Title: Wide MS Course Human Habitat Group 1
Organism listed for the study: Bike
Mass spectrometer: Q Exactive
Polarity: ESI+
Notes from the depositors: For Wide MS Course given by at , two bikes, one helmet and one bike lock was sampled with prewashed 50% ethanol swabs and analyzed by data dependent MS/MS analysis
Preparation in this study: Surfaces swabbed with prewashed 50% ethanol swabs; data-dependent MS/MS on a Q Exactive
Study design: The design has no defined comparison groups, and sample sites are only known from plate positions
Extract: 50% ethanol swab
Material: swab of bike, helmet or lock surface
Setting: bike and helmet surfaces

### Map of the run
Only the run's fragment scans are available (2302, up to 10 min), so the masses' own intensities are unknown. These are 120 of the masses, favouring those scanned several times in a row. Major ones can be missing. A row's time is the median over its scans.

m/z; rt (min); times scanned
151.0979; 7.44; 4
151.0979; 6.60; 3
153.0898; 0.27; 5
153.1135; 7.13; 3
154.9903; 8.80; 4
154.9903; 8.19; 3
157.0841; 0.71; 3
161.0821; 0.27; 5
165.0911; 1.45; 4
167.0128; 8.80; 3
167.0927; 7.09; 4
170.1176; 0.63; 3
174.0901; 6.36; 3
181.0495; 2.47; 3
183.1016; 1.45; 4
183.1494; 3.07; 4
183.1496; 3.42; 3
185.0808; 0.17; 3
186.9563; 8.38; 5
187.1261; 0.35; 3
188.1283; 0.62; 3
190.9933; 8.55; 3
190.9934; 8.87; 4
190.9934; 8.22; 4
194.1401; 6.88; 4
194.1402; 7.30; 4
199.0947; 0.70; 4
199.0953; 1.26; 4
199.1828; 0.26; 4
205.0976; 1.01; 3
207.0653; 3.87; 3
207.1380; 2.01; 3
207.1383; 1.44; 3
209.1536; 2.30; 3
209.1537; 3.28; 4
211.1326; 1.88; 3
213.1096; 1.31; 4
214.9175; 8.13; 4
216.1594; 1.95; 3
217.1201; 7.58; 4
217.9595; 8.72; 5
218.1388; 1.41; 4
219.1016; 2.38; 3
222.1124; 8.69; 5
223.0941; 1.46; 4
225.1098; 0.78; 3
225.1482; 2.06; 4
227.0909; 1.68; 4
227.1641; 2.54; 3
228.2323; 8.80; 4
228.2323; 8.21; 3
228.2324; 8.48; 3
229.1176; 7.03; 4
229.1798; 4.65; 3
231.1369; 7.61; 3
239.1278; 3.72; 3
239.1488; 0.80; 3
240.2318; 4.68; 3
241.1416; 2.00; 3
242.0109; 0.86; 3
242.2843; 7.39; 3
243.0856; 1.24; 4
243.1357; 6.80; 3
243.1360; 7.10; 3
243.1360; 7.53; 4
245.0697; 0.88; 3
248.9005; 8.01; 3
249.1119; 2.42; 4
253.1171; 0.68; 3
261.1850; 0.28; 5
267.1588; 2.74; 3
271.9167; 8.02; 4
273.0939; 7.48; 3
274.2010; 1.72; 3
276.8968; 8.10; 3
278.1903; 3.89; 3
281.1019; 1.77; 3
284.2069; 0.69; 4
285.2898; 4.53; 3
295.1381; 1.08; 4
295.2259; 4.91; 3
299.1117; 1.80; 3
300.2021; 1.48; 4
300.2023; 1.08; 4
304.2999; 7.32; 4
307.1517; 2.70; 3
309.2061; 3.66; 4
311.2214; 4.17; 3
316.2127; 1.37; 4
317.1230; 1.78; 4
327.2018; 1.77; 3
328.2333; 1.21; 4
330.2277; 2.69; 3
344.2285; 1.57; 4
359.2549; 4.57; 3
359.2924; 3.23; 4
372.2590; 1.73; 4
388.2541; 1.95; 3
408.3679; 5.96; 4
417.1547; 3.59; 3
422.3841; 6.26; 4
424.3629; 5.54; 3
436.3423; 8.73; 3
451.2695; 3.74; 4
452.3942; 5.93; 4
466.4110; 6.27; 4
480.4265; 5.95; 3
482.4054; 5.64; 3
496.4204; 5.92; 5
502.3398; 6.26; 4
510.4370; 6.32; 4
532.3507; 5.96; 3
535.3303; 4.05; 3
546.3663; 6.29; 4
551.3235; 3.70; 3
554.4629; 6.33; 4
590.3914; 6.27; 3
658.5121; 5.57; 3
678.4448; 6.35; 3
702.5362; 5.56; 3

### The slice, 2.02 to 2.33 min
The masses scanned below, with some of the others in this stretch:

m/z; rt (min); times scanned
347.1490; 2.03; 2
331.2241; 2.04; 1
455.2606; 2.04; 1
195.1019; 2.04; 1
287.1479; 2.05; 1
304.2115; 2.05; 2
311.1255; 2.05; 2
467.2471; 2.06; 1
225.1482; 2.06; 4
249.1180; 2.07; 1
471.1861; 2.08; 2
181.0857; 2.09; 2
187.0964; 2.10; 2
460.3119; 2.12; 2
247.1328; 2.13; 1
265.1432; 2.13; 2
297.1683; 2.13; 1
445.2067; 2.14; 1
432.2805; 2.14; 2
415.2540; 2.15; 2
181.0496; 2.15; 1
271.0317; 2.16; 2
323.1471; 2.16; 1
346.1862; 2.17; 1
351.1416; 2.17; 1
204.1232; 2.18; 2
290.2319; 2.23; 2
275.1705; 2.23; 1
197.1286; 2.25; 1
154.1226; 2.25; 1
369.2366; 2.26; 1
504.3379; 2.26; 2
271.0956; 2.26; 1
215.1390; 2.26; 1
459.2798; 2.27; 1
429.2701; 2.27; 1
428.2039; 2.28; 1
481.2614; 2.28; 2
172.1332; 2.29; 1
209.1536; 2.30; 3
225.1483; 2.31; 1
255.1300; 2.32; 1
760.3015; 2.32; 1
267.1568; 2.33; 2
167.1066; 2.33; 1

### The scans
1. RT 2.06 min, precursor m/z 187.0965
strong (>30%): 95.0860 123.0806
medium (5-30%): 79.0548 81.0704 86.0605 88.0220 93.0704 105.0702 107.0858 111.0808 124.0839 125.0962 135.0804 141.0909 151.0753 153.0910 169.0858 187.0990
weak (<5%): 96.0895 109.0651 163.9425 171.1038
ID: Composition C9H15O4+; not identified further.
Peak formulas, by exact mass:
- m/z 79.0548 C6H7+ (loss of C3H8O4)
- m/z 81.0704 C6H9+ (loss of C3H6O4)
- m/z 93.0704 C7H9+ (loss of C2H6O4)
- m/z 95.0860 C7H11+ (loss of C2H4O4)
- m/z 105.0702 C8H9+
- m/z 107.0858 C8H11+ (loss of CH4O4)
- m/z 111.0808 C7H11O+ (loss of C2H4O3)
- m/z 123.0806 C8H11O+ (loss of CH2O2 + H2O)
- m/z 125.0962 C8H13O+ (loss of CH2O3)
- m/z 141.0909 C8H13O2+ (loss of CH2O2)
- m/z 151.0753 C9H11O2+ (loss of 2 H2O)
- m/z 169.0858 C9H13O3+ (loss of H2O)
- m/z 187.0990 precursor

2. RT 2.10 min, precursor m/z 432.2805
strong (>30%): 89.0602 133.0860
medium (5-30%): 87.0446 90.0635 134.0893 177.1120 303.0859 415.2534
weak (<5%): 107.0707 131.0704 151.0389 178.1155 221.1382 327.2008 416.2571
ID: [M+NH4]+ of C18H38O10, probably Nonaethylene glycol, OCCOCCOCCOCCOCCOCCOCCOCCOCCO. Likely class: Organooxygen compounds.
Peak formulas, by exact mass:
- m/z 87.0446 C4H7O2+
- m/z 89.0602 C4H9O2+ (*CCOCCO)
- m/z 133.0860 C6H13O3+ (*CCOCCOCCO)
- m/z 177.1120 C8H17O4+ (*CCOCCOCCOCCO)
- m/z 415.2534 C18H39O10+ (loss of NH3)
Structure candidates for C18H38O10 [M+NH4]+, most likely first:
- Nonaethylene glycol, OCCOCCOCCOCCOCCOCCOCCOCCOCCO, p=88%
- other, p=12%

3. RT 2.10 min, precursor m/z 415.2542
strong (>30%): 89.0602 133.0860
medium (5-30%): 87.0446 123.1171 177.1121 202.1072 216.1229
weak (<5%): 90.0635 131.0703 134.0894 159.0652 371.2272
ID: Comes out with scan 2, and together they fit one molecule, C18H38O10, as [M+NH4]+ there and [M+H]+ here. Tentative: Nonaethylene glycol (C18H38O10, [M+H]+), OCCOCCOCCOCCOCCOCCOCCOCCOCCO, or a close isomer. Belongs to Organic oxygen compounds > Organooxygen compounds.
Peak formulas, by exact mass:
- m/z 87.0446 C4H7O2+
- m/z 89.0602 C4H9O2+
- m/z 131.0703 C6H11O3+
- m/z 133.0860 C6H13O3+
- m/z 177.1121 C8H17O4+
- m/z 371.2272 C16H35O9+ (loss of C2H4O)

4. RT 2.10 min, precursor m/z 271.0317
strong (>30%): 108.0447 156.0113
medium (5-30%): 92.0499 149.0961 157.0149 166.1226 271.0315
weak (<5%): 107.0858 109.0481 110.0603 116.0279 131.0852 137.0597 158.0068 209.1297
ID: Formula C9H10N4O2S2, ion [M+H]+. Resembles sulfamethizole (Cc1nnc(NS(=O)(=O)c2ccc(N)cc2)s1) but not peak for peak; possibly an isomer. (Benzene and substituted derivatives).
Peak formulas, by exact mass:
- m/z 92.0499 C6H6N+ (loss of C3H5N3O2S2)
- m/z 108.0447 C6H6NO+ (loss of C3H5N3OS2)
- m/z 116.0279 C3H6N3S+ (loss of C6H5NO2S)
- m/z 156.0113 C6H6NO2S+ (loss of C3H5N3S)
- m/z 271.0315 precursor

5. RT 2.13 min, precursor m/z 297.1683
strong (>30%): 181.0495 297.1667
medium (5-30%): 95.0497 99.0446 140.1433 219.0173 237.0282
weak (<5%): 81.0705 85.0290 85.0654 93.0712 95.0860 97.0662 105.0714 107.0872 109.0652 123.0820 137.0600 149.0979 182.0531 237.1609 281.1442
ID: By mass alone: 140.1433 C9H18N+, 109.0652 C7H9O+, 99.0446 C5H7O2+, 95.0860 C7H11+, 95.0497 C6H7O+, 85.0654 C5H9O+, 85.0290 C4H5O2+, 81.0705 C6H9+.

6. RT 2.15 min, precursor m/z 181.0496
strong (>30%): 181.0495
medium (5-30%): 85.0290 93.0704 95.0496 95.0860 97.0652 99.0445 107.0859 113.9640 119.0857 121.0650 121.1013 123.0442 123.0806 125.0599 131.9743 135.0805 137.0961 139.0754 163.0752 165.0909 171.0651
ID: Composition C9H9O4+; not identified further.

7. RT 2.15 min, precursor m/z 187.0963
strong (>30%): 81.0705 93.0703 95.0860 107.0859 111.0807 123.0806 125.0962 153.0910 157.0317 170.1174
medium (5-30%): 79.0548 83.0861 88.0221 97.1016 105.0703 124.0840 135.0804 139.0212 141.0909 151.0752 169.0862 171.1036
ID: Ion C9H15O4+, likely [M+H]+ of C9H14O4; structure open.
Peak formulas, by exact mass:
- m/z 79.0548 C6H7+ (loss of C3H8O4)
- m/z 81.0705 C6H9+ (loss of C3H6O4)
- m/z 83.0861 C6H11+ (loss of C3H4O4)
- m/z 93.0703 C7H9+ (loss of C2H6O4)
- m/z 95.0860 C7H11+ (loss of C2H4O4)
- m/z 97.1016 C7H13+ (loss of C2H2O4)
- m/z 105.0703 C8H9+
- m/z 107.0859 C8H11+ (loss of CH4O4)
- m/z 111.0807 C7H11O+ (loss of C2H4O3)
- m/z 123.0806 C8H11O+ (loss of CH2O2 + H2O)
- m/z 125.0962 C8H13O+ (loss of CH2O3)
- m/z 141.0909 C8H13O2+ (loss of CH2O2)
- m/z 151.0752 C9H11O2+ (loss of 2 H2O)
- m/z 169.0862 C9H13O3+ (loss of H2O)

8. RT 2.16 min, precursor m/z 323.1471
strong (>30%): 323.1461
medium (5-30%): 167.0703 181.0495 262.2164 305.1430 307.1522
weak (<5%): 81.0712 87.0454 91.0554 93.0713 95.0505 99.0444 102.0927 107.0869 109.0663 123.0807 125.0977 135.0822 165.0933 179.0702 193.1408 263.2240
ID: By mass alone: 123.0807 C8H11O+, 99.0444 C5H7O2+.

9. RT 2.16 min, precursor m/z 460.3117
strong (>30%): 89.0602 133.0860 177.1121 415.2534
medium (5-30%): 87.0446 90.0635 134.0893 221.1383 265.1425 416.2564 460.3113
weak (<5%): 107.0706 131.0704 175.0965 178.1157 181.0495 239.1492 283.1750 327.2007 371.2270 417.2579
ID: Tentatively PEG-10EO, CCOCCOCCOCCOCCOCCOCCOCCOCCOCCO (C20H42O10, [M+NH4]+). Likely class: Organooxygen compounds.
Peak formulas, by exact mass:
- m/z 87.0446 C4H7O2+
- m/z 89.0602 C4H9O2+
- m/z 133.0860 C6H13O3+
- m/z 177.1121 C8H17O4+
- m/z 221.1383 C10H21O5+
- m/z 327.2007 C14H31O8+ (loss of C6H15NO2)
- m/z 371.2270 C16H35O9+ (loss of C4H11NO)
- m/z 415.2534 C18H39O10+ (loss of C2H7N)
- m/z 460.3113 precursor
Structure candidates for C20H42O10 [M+NH4]+, most likely first:
- PEG-10EO, CCOCCOCCOCCOCCOCCOCCOCCOCCOCCO, p=55%
- other, p=45%

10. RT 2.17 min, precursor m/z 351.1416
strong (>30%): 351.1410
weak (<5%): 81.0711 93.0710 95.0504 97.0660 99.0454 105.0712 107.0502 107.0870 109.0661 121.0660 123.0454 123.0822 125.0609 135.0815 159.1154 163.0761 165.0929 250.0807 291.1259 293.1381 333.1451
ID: Ion formula probably C16H24NaO7+.

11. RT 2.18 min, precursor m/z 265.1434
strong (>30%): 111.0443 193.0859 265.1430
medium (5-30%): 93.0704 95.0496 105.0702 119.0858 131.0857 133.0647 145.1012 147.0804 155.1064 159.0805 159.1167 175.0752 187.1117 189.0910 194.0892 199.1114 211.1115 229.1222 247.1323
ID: Composition C15H21O4+; not identified further.
Peak formulas, by exact mass:
- m/z 93.0704 C7H9+ (loss of C8H12O4)
- m/z 95.0496 C6H7O+ (loss of C9H14O3)
- m/z 105.0702 C8H9+ (loss of C7H12O4)
- m/z 111.0443 C6H7O2+ (loss of C9H14O2)
- m/z 119.0858 C9H11+ (loss of C6H10O4)
- m/z 131.0857 C10H11+ (loss of C5H10O4)
- m/z 133.0647 C9H9O+ (loss of C6H12O3)
- m/z 145.1012 C11H13+ (loss of C4H8O4)
- m/z 147.0804 C10H11O+ (loss of C5H10O3)
- m/z 155.1064 C9H15O2+ (loss of C6H6O2)
- m/z 159.0805 C11H11O+ (loss of C4H10O3)
- m/z 159.1167 C12H15+ (loss of C3H6O4)
- m/z 175.0752 C11H11O2+ (loss of C4H10O2)
- m/z 187.1117 C13H15O+ (loss of C2H6O3)
- m/z 189.0910 C12H13O2+ (loss of C3H8O2)
- m/z 193.0859 C11H13O3+ (loss of C4H8O)
- m/z 199.1114 C14H15O+
- m/z 211.1115 C15H15O+ (loss of 3 H2O)
- m/z 229.1222 C15H17O2+ (loss of 2 H2O)
- m/z 247.1323 C15H19O3+ (loss of H2O)
- m/z 265.1430 precursor

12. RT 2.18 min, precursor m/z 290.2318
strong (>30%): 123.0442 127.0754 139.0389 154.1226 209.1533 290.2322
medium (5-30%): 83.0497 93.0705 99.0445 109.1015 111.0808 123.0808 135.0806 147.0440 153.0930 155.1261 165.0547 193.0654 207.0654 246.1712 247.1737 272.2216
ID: Ion formula probably C15H32NO4+. This scan alone may not settle the call.
Peak formulas, by exact mass:
- m/z 83.0497 C5H7O+
- m/z 93.0705 C7H9+
- m/z 99.0445 C5H7O2+
- m/z 109.1015 C8H13+
- m/z 111.0808 C7H11O+
- m/z 123.0442 C7H7O2+
- m/z 123.0808 C8H11O+
- m/z 127.0754 C7H11O2+
- m/z 135.0806 C9H11O+
- m/z 154.1226 C9H16NO+
- m/z 209.1533 C13H21O2+
- m/z 246.1712 C12H24NO4+ (loss of C3H8)
- m/z 272.2216 C15H30NO3+ (loss of H2O)
- m/z 290.2322 precursor

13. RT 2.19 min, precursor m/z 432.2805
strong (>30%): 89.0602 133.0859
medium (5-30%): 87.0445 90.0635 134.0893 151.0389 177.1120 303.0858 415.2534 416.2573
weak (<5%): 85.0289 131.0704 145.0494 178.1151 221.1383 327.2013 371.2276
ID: [M+NH4]+ of C18H38O10, probably Nonaethylene glycol, OCCOCCOCCOCCOCCOCCOCCOCCOCCO. Likely class: Organooxygen compounds.
Peak formulas, by exact mass:
- m/z 85.0289 C4H5O2+
- m/z 87.0445 C4H7O2+
- m/z 89.0602 C4H9O2+ (*CCOCCO)
- m/z 133.0859 C6H13O3+ (*CCOCCOCCO)
- m/z 151.0389 C8H7O3+
- m/z 177.1120 C8H17O4+ (*CCOCCOCCOCCO)
- m/z 221.1383 C10H21O5+ (*CCOCCOCCOCCOCCO)
- m/z 415.2534 C18H39O10+ (loss of NH3)
Structure candidates for C18H38O10 [M+NH4]+, most likely first:
- Nonaethylene glycol, OCCOCCOCCOCCOCCOCCOCCOCCOCCO, p=87%
- other, p=13%

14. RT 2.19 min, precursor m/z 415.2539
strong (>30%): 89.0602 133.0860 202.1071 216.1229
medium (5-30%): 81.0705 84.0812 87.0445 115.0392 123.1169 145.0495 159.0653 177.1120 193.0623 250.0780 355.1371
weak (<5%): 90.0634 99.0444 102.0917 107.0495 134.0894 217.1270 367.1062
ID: Appears at about the same time as scan 2, and together they fit one molecule, C18H38O10, as [M+NH4]+ there and [M+H]+ here. [M+H]+ of C18H38O10, probably Nonaethylene glycol, OCCOCCOCCOCCOCCOCCOCCOCCOCCO. Likely class: Organooxygen compounds.
Peak formulas, by exact mass:
- m/z 81.0705 C6H9+
- m/z 87.0445 C4H7O2+
- m/z 89.0602 C4H9O2+ (*CCOCCO)
- m/z 99.0444 C5H7O2+
- m/z 107.0495 C7H7O+
- m/z 115.0392 C5H7O3+
- m/z 123.1169 C9H15+
- m/z 133.0860 C6H13O3+ (*CCOCCOCCO)
- m/z 145.0495 C6H9O4+
- m/z 159.0653 C7H11O4+
- m/z 177.1120 C8H17O4+ (*CCOCCOCCOCCO)
Structure candidates for C18H38O10 [M+H]+, most likely first:
- Nonaethylene glycol, OCCOCCOCCOCCOCCOCCOCCOCCOCCO, p=86%
- other, p=14%

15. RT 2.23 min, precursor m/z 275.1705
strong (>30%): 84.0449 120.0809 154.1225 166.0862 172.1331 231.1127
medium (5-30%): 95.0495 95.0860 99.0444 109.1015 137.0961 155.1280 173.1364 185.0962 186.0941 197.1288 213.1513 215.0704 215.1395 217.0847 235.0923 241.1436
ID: By mass alone: 84.0449 C4H6NO+.

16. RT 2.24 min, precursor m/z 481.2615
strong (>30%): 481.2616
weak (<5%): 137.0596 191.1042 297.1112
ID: [M+Na]+ of C20H42O11, probably decaethylene glycol, OCCOCCOCCOCCOCCOCCOCCOCCOCCOCCO. Likely class: Organooxygen compounds. Another ion of the same compound would help confirm this.
Peak formulas, by exact mass:
- m/z 137.0596 C8H9O2+
- m/z 481.2616 precursor

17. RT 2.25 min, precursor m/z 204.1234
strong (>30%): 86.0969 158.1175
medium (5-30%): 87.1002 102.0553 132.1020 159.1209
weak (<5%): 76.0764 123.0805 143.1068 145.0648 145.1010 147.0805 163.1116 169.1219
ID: Composition C9H18NO4+; not identified further. Likely class: Carboxylic acids and derivatives.
Peak formulas, by exact mass:
- m/z 86.0969 C5H12N+ (loss of C4H6O4)
- m/z 102.0553 C4H8NO2+ (loss of C5H10O2)
- m/z 132.1020 C6H14NO2+ (loss of C3H4O2)
- m/z 158.1175 C8H16NO2+ (loss of CH2O2)

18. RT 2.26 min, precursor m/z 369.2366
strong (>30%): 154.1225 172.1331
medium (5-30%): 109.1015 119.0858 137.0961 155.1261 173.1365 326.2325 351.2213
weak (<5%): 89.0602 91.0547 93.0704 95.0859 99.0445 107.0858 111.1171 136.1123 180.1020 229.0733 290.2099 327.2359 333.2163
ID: Ion formula probably C19H33N2O5+.
Peak formulas, by exact mass:
- m/z 109.1015 C8H13+
- m/z 119.0858 C9H11+
- m/z 137.0961 C9H13O+
- m/z 154.1225 C9H16NO+
- m/z 172.1331 C9H18NO2+ (loss of C10H15NO3)
- m/z 180.1020 C10H14NO2+ (loss of C9H19NO3)
- m/z 326.2325 C18H32NO4+ (loss of HNCO)
- m/z 333.2163 C19H29N2O3+ (loss of 2 H2O)

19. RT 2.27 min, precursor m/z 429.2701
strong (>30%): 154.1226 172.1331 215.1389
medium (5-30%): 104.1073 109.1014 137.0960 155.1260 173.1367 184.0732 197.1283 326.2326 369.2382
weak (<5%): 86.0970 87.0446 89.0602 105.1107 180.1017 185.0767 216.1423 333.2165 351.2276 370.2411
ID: Ion formula probably C20H37N4O6+.
Peak formulas, by exact mass:
- m/z 86.0970 C5H12N+
- m/z 104.1073 C5H14NO+
- m/z 109.1014 C8H13+
- m/z 137.0960 C9H13O+
- m/z 154.1226 C9H16NO+
- m/z 172.1331 C9H18NO2+
- m/z 197.1283 C10H17N2O2+
- m/z 215.1389 C10H19N2O3+
- m/z 326.2326 C18H32NO4+ (loss of C2H5N3O2)
- m/z 351.2276 C19H31N2O4+ (loss of CH6N2O2)
- m/z 369.2382 C19H33N2O5+ (loss of CH4N2O)
Structure candidates for C10H18N2O3 [2M+H]+, most likely first:
- 2-[1-[(carbamoylamino)methyl]cyclohexyl]acetic acid, NC(=O)NCC1(CC(=O)O)CCCCC1, p=12%
- other, p=88%

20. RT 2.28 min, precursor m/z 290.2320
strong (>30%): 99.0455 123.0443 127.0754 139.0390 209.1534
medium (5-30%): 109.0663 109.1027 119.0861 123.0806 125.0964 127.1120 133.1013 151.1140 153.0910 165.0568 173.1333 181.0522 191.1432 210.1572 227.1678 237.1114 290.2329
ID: Ion formula probably C15H32NO4+. This scan alone may not settle the call.

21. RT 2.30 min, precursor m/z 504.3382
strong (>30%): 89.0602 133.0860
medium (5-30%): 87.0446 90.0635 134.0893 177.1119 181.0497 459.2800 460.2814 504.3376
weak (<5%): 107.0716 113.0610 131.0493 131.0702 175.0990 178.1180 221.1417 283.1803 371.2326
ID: Tentatively CCOCCOCCOCCOCCOCCOCCOCCOCCOCCOCCO (C22H46O11, [M+NH4]+). Likely class: Organooxygen compounds.
Peak formulas, by exact mass:
- m/z 87.0446 C4H7O2+
- m/z 89.0602 C4H9O2+
- m/z 131.0493 C9H7O+
- m/z 131.0702 C6H11O3+
- m/z 133.0860 C6H13O3+
- m/z 177.1119 C8H17O4+
- m/z 181.0497 C9H9O4+
- m/z 459.2800 C20H43O11+ (loss of C2H7N)
- m/z 504.3376 precursor
Structure candidates for C22H46O11 [M+NH4]+, most likely first:
- CCOCCOCCOCCOCCOCCOCCOCCOCCOCCOCCO, p=63%
- OCCOCCOCCOCCOCCCCOCCOCCOCCOCCOCCO, p=3%
- other, p=34%

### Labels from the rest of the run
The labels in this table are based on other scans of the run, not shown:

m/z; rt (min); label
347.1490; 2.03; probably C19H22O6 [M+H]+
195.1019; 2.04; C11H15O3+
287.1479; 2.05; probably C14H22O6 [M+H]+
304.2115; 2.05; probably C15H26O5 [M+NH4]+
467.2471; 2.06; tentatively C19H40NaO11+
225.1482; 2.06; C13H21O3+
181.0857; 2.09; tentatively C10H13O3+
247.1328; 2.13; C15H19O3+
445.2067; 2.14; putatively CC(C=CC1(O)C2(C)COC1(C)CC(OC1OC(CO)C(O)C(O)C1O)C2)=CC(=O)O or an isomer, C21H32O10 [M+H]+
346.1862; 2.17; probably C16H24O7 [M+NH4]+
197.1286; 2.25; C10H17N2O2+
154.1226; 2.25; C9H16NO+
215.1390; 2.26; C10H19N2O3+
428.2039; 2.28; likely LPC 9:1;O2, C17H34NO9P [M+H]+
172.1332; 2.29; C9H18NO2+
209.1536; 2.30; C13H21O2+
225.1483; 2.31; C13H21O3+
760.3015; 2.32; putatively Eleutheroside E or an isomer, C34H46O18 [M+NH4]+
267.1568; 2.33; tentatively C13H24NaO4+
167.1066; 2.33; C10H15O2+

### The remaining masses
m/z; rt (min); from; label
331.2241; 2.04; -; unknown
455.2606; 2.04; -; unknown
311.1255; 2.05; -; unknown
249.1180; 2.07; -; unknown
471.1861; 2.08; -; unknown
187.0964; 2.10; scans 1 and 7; probably C9H14O4 [M+H]+
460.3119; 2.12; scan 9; tentatively PEG-10EO, C20H42O10 [M+NH4]+, usually a lab contaminant
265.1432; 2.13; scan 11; C15H21O4+
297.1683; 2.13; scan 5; unknown
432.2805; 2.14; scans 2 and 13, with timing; probably [M+NH4]+ of the molecule that gives 415.2540 (likely Nonaethylene glycol), usually a lab contaminant
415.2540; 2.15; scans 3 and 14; likely Nonaethylene glycol, C18H38O10 [M+H]+, usually a lab contaminant
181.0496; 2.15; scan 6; probably C9H9O4+
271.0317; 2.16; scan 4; tentatively sulfamethizole or an isomer, C9H10N4O2S2 [M+H]+, often an added standard
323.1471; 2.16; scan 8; unknown
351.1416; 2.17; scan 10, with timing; probably [M+Na]+ of the molecule that gives 346.1862 (C16H24O7)
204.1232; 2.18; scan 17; C9H18NO4+
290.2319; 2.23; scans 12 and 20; tentatively C15H32NO4+
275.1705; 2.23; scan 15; unknown
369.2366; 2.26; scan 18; tentatively C19H33N2O5+
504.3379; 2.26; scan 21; tentatively CCOCCOCCOCCOCCOCCOCCOCCOCCOCCOCCO, C22H46O11 [M+NH4]+, usually a lab contaminant
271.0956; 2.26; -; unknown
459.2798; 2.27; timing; probably [M+H]+ of the molecule that gives 481.2614 (likely decaethylene glycol), usually a lab contaminant
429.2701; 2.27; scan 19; tentatively C20H37N4O6+
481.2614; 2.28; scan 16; likely decaethylene glycol, C20H42O11 [M+Na]+, usually a lab contaminant
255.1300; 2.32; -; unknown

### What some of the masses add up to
- At 2.15 min, 2 masses probably come from one molecule, likely Nonaethylene glycol (C18H38O10), usually a lab contaminant: 415.2540 [M+H]+ and 432.2805 [M+NH4]+.
- At 2.17 min, 2 masses probably come from one molecule, C16H24O7: 346.1862 [M+NH4]+ and 351.1416 [M+Na]+.
- At 2.28 min, 2 masses probably come from one molecule, likely decaethylene glycol (C20H42O11), usually a lab contaminant: 481.2614 [M+Na]+ and 459.2798 [M+H]+.